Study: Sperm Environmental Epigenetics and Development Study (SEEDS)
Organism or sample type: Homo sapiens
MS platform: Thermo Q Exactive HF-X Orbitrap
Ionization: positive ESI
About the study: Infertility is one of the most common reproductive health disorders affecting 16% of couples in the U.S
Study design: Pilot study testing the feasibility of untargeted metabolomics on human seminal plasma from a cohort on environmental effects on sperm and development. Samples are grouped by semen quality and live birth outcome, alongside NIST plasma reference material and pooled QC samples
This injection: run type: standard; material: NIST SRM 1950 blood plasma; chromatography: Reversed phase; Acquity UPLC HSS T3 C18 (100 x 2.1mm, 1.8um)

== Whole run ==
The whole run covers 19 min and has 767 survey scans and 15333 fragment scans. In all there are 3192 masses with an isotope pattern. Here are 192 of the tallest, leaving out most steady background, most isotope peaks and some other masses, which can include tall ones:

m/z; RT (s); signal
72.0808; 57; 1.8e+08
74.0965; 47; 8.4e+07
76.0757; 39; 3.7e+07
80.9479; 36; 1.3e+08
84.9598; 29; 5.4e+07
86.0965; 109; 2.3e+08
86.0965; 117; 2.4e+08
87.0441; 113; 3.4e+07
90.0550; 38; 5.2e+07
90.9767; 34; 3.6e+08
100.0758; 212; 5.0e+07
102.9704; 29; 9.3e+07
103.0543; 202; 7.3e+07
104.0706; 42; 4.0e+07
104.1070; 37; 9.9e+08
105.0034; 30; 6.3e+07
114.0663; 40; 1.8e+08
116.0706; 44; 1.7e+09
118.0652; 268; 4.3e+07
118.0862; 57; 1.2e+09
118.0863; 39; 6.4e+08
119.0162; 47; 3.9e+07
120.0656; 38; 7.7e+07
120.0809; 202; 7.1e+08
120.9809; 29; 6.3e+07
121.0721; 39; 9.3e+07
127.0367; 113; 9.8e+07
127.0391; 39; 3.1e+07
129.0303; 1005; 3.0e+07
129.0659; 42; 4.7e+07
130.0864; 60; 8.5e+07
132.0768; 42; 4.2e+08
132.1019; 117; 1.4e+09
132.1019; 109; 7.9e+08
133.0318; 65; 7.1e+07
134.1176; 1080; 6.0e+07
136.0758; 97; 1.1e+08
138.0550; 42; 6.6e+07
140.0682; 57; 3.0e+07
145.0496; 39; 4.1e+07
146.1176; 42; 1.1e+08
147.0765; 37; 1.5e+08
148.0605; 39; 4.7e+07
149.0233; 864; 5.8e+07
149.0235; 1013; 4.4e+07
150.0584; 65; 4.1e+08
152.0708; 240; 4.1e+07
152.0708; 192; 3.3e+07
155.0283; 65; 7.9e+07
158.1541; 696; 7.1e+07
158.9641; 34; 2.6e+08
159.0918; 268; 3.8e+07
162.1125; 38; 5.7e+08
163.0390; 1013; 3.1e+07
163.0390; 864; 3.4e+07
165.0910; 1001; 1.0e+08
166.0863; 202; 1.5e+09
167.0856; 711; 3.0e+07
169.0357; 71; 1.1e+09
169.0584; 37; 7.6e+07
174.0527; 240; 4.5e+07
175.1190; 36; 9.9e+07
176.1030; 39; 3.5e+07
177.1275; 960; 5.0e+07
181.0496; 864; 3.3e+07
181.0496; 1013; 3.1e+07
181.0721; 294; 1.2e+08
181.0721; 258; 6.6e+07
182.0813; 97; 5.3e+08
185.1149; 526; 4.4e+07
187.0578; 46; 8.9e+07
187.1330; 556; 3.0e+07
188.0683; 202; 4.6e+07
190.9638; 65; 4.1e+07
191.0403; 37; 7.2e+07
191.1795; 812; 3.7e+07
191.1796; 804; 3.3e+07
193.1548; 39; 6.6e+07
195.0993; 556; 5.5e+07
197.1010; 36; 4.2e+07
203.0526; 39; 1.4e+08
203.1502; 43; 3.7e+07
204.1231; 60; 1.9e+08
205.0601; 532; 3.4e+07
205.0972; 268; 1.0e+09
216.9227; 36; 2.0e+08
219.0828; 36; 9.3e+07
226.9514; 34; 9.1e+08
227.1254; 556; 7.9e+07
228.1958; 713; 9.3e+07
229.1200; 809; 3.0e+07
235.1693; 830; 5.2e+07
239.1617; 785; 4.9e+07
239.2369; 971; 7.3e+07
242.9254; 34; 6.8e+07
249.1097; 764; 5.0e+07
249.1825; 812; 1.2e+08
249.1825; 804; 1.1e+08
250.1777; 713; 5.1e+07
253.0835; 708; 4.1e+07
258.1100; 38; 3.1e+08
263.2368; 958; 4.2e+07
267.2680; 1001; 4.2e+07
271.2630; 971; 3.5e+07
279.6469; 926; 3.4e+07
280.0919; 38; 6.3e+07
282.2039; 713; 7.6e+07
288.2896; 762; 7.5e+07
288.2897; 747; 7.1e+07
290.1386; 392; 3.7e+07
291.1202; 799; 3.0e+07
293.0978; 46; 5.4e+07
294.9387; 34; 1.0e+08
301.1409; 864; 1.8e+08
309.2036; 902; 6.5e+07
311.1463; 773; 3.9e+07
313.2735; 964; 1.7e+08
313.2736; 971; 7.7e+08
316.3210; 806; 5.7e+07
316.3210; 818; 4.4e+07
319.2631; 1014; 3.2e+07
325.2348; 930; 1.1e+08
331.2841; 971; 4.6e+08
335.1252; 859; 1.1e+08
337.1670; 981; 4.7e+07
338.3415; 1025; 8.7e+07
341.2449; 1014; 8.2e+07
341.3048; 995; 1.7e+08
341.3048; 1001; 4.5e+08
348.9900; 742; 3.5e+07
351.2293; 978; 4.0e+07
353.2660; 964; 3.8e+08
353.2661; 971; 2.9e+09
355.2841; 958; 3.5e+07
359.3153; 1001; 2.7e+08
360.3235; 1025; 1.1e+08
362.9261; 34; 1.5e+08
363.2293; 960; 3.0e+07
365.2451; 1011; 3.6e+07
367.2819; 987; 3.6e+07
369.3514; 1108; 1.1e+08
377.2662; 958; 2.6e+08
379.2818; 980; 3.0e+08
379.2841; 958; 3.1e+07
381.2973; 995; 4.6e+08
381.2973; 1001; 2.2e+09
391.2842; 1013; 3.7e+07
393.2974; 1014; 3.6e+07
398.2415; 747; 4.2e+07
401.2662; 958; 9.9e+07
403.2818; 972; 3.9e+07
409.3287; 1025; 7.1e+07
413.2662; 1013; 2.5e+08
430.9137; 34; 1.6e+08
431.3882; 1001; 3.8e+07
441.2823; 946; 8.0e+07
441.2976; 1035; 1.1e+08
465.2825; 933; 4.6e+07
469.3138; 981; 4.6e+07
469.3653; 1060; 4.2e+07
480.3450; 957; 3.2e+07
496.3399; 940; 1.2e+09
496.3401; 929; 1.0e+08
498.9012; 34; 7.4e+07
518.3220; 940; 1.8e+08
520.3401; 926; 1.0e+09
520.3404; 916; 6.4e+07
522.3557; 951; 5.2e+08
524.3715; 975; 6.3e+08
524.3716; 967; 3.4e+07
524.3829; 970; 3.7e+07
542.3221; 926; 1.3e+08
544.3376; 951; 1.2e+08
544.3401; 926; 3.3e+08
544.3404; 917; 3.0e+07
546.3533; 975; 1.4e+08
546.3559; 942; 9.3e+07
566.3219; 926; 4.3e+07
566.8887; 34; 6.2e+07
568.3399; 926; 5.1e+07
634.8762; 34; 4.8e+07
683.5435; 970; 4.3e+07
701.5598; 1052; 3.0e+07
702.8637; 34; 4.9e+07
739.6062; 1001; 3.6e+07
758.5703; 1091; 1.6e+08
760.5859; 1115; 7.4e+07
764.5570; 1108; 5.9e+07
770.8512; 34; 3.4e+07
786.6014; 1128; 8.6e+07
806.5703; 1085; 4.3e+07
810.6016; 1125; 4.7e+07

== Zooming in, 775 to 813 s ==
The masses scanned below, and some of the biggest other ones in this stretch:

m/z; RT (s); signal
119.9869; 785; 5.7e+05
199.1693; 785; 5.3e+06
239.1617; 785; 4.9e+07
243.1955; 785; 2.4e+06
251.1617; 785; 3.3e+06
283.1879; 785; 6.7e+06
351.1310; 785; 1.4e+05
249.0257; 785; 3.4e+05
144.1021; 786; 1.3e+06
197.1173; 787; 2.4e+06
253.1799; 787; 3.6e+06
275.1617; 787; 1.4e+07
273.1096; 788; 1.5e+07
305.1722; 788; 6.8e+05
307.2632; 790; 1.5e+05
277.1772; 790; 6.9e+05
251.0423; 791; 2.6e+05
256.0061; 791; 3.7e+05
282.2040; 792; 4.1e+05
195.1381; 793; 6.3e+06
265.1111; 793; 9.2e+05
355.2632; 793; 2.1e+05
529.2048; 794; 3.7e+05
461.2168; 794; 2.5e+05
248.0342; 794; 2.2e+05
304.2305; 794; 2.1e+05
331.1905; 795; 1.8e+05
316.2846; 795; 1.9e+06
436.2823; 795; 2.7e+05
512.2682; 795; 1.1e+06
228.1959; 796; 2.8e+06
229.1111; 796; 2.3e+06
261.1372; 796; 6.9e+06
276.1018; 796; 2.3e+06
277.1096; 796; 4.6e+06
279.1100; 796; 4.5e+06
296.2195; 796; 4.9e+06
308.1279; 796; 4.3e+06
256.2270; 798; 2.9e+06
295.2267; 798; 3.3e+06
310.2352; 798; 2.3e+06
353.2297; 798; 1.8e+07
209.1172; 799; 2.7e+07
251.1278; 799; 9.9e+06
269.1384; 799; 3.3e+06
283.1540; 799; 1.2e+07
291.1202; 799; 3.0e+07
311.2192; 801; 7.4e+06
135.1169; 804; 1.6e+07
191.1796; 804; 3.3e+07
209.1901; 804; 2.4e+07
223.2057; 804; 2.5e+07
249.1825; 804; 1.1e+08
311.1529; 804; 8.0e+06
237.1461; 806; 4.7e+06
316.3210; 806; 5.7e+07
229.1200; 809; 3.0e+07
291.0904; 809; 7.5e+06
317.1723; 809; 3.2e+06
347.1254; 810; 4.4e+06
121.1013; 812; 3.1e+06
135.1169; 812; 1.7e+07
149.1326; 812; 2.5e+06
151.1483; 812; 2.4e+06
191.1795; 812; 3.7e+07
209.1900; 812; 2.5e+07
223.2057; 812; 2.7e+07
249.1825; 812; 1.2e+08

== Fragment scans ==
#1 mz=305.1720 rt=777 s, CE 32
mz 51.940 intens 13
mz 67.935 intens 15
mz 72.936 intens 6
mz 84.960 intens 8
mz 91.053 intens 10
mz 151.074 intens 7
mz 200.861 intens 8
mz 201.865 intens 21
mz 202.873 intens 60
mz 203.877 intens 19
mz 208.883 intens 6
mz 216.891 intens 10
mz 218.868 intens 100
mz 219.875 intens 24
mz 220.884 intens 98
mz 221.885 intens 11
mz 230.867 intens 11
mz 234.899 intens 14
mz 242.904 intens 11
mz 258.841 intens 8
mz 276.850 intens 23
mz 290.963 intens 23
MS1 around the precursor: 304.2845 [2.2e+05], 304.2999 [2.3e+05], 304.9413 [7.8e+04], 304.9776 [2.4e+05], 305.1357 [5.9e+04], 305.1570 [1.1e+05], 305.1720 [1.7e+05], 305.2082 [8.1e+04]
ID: Ion formula probably C16H26NaO4+. Another ion of the same compound would help confirm this. The spectrum may be mixed.

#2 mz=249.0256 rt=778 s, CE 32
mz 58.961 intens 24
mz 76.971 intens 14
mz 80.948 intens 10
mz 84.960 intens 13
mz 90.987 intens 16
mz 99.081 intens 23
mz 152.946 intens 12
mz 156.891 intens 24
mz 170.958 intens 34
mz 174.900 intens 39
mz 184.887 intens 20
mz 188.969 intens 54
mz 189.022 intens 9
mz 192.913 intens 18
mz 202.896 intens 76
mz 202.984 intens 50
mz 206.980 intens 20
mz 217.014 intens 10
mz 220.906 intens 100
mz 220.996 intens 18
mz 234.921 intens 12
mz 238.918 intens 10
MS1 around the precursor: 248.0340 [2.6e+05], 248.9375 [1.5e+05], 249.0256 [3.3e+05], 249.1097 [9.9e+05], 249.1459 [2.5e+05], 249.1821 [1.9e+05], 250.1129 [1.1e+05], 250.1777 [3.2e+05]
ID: Likely inorganic or metal-containing ion. The spectrum may be mixed.

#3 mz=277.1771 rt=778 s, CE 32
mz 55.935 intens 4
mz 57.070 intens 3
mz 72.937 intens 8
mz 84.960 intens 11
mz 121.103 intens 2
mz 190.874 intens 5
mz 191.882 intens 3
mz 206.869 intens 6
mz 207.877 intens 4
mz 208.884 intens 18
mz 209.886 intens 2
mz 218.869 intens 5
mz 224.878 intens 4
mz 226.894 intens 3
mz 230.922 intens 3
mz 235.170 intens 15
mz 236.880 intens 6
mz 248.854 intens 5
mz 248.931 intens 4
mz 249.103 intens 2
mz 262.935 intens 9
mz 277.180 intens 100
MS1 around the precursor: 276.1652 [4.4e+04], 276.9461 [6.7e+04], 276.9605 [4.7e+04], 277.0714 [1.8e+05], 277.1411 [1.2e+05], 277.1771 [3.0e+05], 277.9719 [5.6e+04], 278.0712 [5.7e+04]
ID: Likely inorganic or metal-containing ion. The spectrum may be mixed.

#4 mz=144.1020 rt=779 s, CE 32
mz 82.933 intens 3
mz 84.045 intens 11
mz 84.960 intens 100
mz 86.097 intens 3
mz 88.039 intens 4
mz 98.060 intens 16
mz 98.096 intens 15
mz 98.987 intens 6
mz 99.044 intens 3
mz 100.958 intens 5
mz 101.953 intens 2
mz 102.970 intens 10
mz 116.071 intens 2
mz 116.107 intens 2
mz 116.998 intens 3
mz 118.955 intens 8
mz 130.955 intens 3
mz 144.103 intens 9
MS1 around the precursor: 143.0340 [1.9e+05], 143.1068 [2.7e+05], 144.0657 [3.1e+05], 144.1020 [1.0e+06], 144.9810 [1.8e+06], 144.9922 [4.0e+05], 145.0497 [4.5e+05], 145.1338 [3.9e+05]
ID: Precursor loses CH2O2 to 98.096, C2H6O to 98.060. Fragments: 98.096 C6H12N+, 98.060 C5H8NO+. Ion formula C7H14NO2+; adduct and structure open. Much of the strong signal is not assigned to this ion.

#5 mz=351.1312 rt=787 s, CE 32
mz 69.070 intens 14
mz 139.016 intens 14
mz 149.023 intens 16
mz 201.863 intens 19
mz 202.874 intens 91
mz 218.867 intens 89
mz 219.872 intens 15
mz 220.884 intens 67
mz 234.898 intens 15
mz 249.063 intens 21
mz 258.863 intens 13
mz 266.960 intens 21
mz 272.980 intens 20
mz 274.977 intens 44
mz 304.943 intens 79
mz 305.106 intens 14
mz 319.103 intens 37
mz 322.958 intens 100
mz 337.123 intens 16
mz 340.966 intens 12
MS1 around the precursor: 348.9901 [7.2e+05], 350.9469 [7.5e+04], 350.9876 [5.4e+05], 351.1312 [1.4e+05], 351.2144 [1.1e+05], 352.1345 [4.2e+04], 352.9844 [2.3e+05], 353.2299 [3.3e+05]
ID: Small ions: 149.023 C8H5O3+, 69.070 C5H9+. Possible markers: 149.023 (phthalate). The spectrum may be mixed.

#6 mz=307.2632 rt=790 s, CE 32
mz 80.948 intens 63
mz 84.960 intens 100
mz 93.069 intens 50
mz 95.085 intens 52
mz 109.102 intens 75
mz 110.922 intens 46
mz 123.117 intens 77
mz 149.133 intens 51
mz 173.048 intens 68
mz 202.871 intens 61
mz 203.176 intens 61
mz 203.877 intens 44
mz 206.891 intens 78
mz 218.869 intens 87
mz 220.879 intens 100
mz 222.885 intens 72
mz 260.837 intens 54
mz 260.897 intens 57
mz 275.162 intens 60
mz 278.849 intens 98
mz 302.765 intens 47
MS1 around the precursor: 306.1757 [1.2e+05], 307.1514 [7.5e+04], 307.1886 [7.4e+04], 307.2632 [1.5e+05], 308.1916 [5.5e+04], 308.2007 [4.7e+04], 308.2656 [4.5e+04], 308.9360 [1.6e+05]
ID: Fragment formulas: 149.133 C11H17+, 123.117 C9H15+, 109.102 C8H13+, 95.085 C7H11+. Ion formula probably C20H35O2+. Much of the strong signal is not assigned to this ion. The spectrum may be mixed.

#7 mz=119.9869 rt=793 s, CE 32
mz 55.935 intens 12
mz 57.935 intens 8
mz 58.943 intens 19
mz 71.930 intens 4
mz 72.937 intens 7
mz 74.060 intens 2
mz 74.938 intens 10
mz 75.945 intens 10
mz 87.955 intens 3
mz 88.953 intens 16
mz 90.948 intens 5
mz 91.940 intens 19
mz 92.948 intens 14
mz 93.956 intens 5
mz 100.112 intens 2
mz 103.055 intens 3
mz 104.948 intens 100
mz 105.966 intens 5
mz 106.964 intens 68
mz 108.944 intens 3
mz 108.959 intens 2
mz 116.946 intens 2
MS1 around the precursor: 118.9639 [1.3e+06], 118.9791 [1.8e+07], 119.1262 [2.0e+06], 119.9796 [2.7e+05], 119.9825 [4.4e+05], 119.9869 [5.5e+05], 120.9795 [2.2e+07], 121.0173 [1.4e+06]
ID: Likely inorganic or metal-containing ion. The spectrum may be mixed.

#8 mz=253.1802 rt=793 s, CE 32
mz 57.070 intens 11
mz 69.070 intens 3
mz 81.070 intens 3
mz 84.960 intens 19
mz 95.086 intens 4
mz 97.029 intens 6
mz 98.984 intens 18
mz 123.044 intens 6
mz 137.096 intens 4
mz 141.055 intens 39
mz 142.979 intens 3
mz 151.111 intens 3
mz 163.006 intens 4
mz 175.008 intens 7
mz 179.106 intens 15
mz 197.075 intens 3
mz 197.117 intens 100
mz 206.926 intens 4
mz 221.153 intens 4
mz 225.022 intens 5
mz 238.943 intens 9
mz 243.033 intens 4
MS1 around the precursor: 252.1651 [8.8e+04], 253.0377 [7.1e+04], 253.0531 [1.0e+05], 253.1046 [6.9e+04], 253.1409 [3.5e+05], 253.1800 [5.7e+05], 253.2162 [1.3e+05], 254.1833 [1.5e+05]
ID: Precursor loses C4H8 to 197.117. Assigned product ions: 197.117 C11H17O3+, 179.106 C11H15O2+, 141.055 C7H9O3+, 123.044 C7H7O2+, 97.029 C5H5O2+, 57.070 C4H9+. Ion formula probably C15H25O3+. The spectrum may be mixed.

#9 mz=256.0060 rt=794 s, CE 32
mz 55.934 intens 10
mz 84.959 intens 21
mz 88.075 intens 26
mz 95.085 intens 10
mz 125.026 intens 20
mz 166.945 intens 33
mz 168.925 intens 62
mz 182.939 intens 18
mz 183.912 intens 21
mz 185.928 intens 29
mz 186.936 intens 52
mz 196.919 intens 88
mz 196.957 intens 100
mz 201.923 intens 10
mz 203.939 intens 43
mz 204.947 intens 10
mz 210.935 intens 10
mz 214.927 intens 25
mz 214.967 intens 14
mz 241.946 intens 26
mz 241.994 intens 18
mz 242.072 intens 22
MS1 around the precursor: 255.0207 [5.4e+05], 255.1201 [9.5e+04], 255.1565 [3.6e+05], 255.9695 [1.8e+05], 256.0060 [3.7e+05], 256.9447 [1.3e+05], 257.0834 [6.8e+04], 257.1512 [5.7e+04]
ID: Likely inorganic or metal-containing ion.

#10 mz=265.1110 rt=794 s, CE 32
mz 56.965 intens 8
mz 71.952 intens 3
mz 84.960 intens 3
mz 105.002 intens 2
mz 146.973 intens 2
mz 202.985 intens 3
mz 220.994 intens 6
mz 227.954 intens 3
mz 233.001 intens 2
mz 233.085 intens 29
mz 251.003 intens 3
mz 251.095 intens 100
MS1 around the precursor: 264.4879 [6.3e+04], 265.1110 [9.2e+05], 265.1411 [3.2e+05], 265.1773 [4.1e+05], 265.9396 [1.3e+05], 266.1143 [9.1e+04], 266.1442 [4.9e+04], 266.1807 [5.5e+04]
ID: Probably not a sample metabolite as such: calcium adduct ion, CaC13H21O3+. The spectrum may be mixed.

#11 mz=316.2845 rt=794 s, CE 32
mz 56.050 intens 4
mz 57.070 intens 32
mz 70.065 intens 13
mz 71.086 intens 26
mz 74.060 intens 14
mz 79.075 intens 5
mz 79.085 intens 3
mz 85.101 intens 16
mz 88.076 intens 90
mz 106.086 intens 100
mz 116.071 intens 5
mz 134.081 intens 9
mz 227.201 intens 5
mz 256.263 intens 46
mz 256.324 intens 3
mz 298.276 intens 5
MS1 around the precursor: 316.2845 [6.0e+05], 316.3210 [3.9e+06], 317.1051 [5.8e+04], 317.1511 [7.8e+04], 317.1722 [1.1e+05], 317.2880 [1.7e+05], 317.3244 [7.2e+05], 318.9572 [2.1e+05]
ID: Precursor loses C2H4O2 to 256.263. Fragments: 106.086 C4H12NO2+, 88.076 C4H10NO+. C18H38NO3+; most likely C18H37NO3 as [M+H]+. No structure assigned. The spectrum may be mixed.
Structure candidates for C18H37NO3 [M+H]+, most likely first:
N,N-bis(2-hydroxyethyl)tetradecanamide, CCCCCCCCCCCCCC(=O)N(CCO)CCO 25%
none of these 75%

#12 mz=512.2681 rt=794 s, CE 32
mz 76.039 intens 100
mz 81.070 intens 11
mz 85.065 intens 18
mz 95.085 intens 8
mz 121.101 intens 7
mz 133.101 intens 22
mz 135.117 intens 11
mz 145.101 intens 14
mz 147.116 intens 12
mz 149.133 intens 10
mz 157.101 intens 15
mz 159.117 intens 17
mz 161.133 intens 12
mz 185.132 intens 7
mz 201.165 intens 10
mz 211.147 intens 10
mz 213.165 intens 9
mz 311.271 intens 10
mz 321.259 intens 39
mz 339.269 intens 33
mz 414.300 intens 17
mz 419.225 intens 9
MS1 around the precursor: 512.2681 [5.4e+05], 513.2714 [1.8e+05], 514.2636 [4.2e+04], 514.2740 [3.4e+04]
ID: Peaks explained: 414.300 C26H40NO3+, 339.269 C24H35O+, 321.259 C24H33+, 133.101 C10H13+, 85.065 C5H9O+, 76.039 C2H6NO2+. C26H42NO7S+; most likely C26H41NO7S as [M+H]+. No structure assigned. Likely class: Steroids and steroid derivatives.
Structure candidates, most likely first:
CC(CCC(=O)NCC(=O)O)C1CCC2C3CC=C4CC(OS(=O)(=O)O)CCC4(C)C3CCC12C as [M+H]+ 27%
CC(CCC(=O)NCC(=O)O)C1CCC2C3C(O)CC4CC(OS(=O)(=O)O)CCC4(C)C3CCC12C as [M+H-H2O]+ 5%
none of these 68%

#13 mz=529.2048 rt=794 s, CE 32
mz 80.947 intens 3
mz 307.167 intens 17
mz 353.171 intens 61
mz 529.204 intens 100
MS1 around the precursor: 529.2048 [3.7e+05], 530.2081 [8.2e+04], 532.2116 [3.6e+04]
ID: Ion formula probably C26H34NaO10+.

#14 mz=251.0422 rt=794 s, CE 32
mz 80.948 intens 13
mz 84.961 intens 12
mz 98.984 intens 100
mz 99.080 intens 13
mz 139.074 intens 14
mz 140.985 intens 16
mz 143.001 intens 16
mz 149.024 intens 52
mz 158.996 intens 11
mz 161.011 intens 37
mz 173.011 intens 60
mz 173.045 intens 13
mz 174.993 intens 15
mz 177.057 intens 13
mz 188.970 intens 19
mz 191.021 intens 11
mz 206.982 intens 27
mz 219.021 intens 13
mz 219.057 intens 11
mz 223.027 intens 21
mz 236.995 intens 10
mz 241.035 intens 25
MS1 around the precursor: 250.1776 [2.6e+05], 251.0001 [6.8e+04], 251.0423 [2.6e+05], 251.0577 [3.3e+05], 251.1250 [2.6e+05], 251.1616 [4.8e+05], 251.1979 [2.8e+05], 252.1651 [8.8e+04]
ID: Small ions: 99.080 C6H11O+. The spectrum may be mixed.

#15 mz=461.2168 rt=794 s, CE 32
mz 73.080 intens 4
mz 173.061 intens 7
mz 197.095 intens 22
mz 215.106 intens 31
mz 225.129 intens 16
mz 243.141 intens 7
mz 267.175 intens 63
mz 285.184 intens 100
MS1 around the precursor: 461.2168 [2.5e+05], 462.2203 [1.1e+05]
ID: Precursor loses C6H8O6 to 285.184. Fragments: 285.184 C19H25O2+, 267.175 C19H23O+, 215.106 C14H15O2+, 197.095 C14H13O+. C25H33O8+; most likely C25H32O8 as [M+H]+. No structure assigned.

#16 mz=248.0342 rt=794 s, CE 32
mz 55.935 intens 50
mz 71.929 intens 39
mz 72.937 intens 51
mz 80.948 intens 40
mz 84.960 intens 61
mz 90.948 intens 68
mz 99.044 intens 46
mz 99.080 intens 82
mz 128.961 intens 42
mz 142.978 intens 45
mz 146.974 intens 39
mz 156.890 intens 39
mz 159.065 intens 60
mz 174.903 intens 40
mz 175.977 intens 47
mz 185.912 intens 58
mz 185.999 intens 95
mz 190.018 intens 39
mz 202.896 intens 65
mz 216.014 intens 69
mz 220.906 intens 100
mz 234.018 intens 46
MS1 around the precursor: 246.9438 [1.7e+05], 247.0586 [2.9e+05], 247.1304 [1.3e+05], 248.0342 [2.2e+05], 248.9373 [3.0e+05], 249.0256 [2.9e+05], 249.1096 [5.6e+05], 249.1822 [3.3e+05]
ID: Likely inorganic or metal-containing ion. The spectrum may be mixed.

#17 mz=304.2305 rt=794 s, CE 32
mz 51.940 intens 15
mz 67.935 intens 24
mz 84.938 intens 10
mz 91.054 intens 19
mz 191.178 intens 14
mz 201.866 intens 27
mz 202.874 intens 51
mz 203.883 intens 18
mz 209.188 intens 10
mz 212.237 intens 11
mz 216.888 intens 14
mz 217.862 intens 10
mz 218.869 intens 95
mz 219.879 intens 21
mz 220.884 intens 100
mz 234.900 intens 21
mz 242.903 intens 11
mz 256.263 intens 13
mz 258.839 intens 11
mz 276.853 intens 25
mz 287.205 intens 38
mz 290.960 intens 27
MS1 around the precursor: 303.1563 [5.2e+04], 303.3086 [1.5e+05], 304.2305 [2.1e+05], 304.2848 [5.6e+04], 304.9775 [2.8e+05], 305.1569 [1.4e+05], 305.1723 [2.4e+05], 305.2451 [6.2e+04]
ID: Precursor loses NH3 to 287.205. Small ions: 91.054 C7H7+. Possible markers: 91.054 (benzyl or tropylium). The spectrum may be mixed.

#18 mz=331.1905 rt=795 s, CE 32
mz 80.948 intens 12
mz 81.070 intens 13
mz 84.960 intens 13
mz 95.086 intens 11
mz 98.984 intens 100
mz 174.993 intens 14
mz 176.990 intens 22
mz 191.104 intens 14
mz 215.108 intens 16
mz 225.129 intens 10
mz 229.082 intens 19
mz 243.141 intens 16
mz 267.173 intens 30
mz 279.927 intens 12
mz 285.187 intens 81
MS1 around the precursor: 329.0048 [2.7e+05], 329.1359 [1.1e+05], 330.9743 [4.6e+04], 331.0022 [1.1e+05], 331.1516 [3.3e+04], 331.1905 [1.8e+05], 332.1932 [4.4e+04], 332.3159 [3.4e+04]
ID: Precursor loses CH2O2 + H2O to 267.173. Small ions: 95.086 C7H11+, 81.070 C6H9+. The spectrum may be mixed.

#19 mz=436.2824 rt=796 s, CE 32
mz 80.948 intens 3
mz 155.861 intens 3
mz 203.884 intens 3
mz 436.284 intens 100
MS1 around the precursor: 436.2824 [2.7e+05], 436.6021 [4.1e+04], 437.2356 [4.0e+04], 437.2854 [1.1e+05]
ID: Ion formula C26H39NNaO3+; adduct and structure open. Another ion of the same compound would help confirm this.

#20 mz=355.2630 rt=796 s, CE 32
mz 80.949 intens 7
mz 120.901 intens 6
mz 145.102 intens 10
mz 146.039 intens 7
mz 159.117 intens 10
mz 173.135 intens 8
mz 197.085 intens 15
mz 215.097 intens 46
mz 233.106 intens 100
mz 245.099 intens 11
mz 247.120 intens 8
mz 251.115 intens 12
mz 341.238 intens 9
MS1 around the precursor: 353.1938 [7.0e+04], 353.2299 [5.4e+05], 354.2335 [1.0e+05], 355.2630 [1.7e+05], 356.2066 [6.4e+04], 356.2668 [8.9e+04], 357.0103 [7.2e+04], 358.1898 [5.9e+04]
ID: Ion formula C24H35O2+; adduct and structure open. A better scan would help confirm this.

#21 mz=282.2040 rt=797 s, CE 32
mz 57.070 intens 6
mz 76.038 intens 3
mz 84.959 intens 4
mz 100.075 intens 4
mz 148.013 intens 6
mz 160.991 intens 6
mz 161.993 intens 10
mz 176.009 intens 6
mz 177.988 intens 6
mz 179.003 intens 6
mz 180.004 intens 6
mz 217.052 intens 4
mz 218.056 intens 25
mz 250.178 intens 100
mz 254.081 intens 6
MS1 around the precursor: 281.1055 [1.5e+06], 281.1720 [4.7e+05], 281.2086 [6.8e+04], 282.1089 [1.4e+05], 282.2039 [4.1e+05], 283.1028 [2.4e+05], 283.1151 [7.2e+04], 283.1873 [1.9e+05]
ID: Precursor loses CH4O to 250.178. Small ions: 57.070 C4H9+.

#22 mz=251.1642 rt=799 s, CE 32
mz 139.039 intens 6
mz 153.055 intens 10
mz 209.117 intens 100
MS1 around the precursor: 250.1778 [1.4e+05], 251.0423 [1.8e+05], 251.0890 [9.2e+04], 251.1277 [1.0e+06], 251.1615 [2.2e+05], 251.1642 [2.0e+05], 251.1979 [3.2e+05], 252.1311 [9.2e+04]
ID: Assigned ions: 209.117 C12H17O3+, 153.055 C8H9O3+, 139.039 C7H7O3+. C15H23O3+; most likely C15H22O3 as [M+H]+. No structure assigned.

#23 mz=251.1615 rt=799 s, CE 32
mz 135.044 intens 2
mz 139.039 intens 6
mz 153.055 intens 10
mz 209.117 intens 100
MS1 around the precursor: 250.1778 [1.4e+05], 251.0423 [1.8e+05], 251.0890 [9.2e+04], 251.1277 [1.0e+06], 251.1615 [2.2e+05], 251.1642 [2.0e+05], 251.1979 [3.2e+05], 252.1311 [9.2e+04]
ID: Assigned product ions: 209.117 C12H17O3+, 153.055 C8H9O3+, 139.039 C7H7O3+. Ion formula probably C15H23O3+. The spectrum may be mixed.

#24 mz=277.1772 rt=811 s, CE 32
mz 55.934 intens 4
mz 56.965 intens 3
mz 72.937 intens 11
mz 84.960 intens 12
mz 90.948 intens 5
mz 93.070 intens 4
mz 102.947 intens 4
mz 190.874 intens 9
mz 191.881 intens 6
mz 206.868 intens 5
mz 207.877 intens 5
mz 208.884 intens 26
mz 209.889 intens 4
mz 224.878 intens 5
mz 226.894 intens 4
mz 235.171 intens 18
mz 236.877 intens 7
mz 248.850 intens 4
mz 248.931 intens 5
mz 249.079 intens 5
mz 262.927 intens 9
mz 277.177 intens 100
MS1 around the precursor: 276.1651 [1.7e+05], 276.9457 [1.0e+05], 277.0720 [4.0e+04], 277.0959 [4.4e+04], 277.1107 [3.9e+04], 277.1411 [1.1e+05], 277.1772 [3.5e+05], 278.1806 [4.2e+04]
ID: Ion formula probably C15H26NaO3+. Another ion of the same compound would help confirm this.

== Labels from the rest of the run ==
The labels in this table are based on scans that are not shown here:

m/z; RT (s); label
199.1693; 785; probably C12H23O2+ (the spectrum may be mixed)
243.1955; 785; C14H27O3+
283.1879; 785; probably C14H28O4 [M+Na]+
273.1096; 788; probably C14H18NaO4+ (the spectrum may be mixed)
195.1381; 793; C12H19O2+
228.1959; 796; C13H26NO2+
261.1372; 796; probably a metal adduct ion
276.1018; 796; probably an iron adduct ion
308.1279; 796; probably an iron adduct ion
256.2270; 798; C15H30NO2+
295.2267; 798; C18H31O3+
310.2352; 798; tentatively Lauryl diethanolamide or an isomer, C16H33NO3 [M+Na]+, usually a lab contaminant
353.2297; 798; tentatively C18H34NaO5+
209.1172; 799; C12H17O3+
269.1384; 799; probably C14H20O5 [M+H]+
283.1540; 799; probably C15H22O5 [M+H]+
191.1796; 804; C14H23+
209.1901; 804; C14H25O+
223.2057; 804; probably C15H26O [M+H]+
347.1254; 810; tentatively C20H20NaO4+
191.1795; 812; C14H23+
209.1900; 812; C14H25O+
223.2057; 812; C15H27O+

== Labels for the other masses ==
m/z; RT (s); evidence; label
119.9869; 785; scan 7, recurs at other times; probably an inorganic or metal-containing ion (perhaps background, or a peak's tail)
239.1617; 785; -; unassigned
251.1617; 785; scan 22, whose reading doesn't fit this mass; unassigned
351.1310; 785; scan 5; unassigned
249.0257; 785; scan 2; probably an inorganic or metal-containing ion
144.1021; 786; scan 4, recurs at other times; probably C7H14NO2+ (the spectrum may be mixed) (perhaps background, or a peak's tail)
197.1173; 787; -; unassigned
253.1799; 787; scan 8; tentatively C15H25O3+ (the spectrum may be mixed)
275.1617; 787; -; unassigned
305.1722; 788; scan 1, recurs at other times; tentatively C16H26NaO4+ (the spectrum may be mixed) (perhaps background, or a peak's tail)
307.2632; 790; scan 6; tentatively C20H35O2+ (the spectrum may be mixed)
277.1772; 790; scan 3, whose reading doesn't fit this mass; unassigned
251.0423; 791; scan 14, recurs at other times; unassigned (perhaps background, or a peak's tail)
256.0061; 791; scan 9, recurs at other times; probably an inorganic or metal-containing ion (perhaps background, or a peak's tail)
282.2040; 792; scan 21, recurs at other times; unassigned (perhaps background, or a peak's tail)
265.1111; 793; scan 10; probably a calcium adduct ion
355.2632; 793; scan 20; probably C24H35O2+
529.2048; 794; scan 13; tentatively C26H34NaO10+
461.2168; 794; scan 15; probably C25H32O8 [M+H]+
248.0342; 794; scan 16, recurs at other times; probably an inorganic or metal-containing ion (perhaps background, or a peak's tail)
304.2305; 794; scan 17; unassigned
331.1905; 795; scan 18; unassigned
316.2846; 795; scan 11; probably C18H37NO3 [M+H]+ (the spectrum may be mixed)
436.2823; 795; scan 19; probably C26H39NNaO3+
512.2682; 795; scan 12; probably C26H41NO7S [M+H]+
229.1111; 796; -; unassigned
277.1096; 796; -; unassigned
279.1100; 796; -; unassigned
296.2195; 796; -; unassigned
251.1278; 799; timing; probably [M+H-H2O]+ of the molecule that gives 269.1384 (C14H20O5)
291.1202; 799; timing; probably [M+Na]+ of the molecule that gives 269.1384 (C14H20O5)
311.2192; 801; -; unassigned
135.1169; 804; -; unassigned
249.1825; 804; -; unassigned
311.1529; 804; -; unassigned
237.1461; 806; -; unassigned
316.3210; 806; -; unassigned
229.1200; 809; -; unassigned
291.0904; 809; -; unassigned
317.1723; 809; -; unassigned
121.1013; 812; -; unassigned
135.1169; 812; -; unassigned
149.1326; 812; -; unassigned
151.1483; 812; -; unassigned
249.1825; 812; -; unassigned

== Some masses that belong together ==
- At 799 s, 3 masses probably come from one molecule, C14H20O5: 269.1384 [M+H]+, 291.1202 [M+Na]+ and 251.1278 [M+H-H2O]+.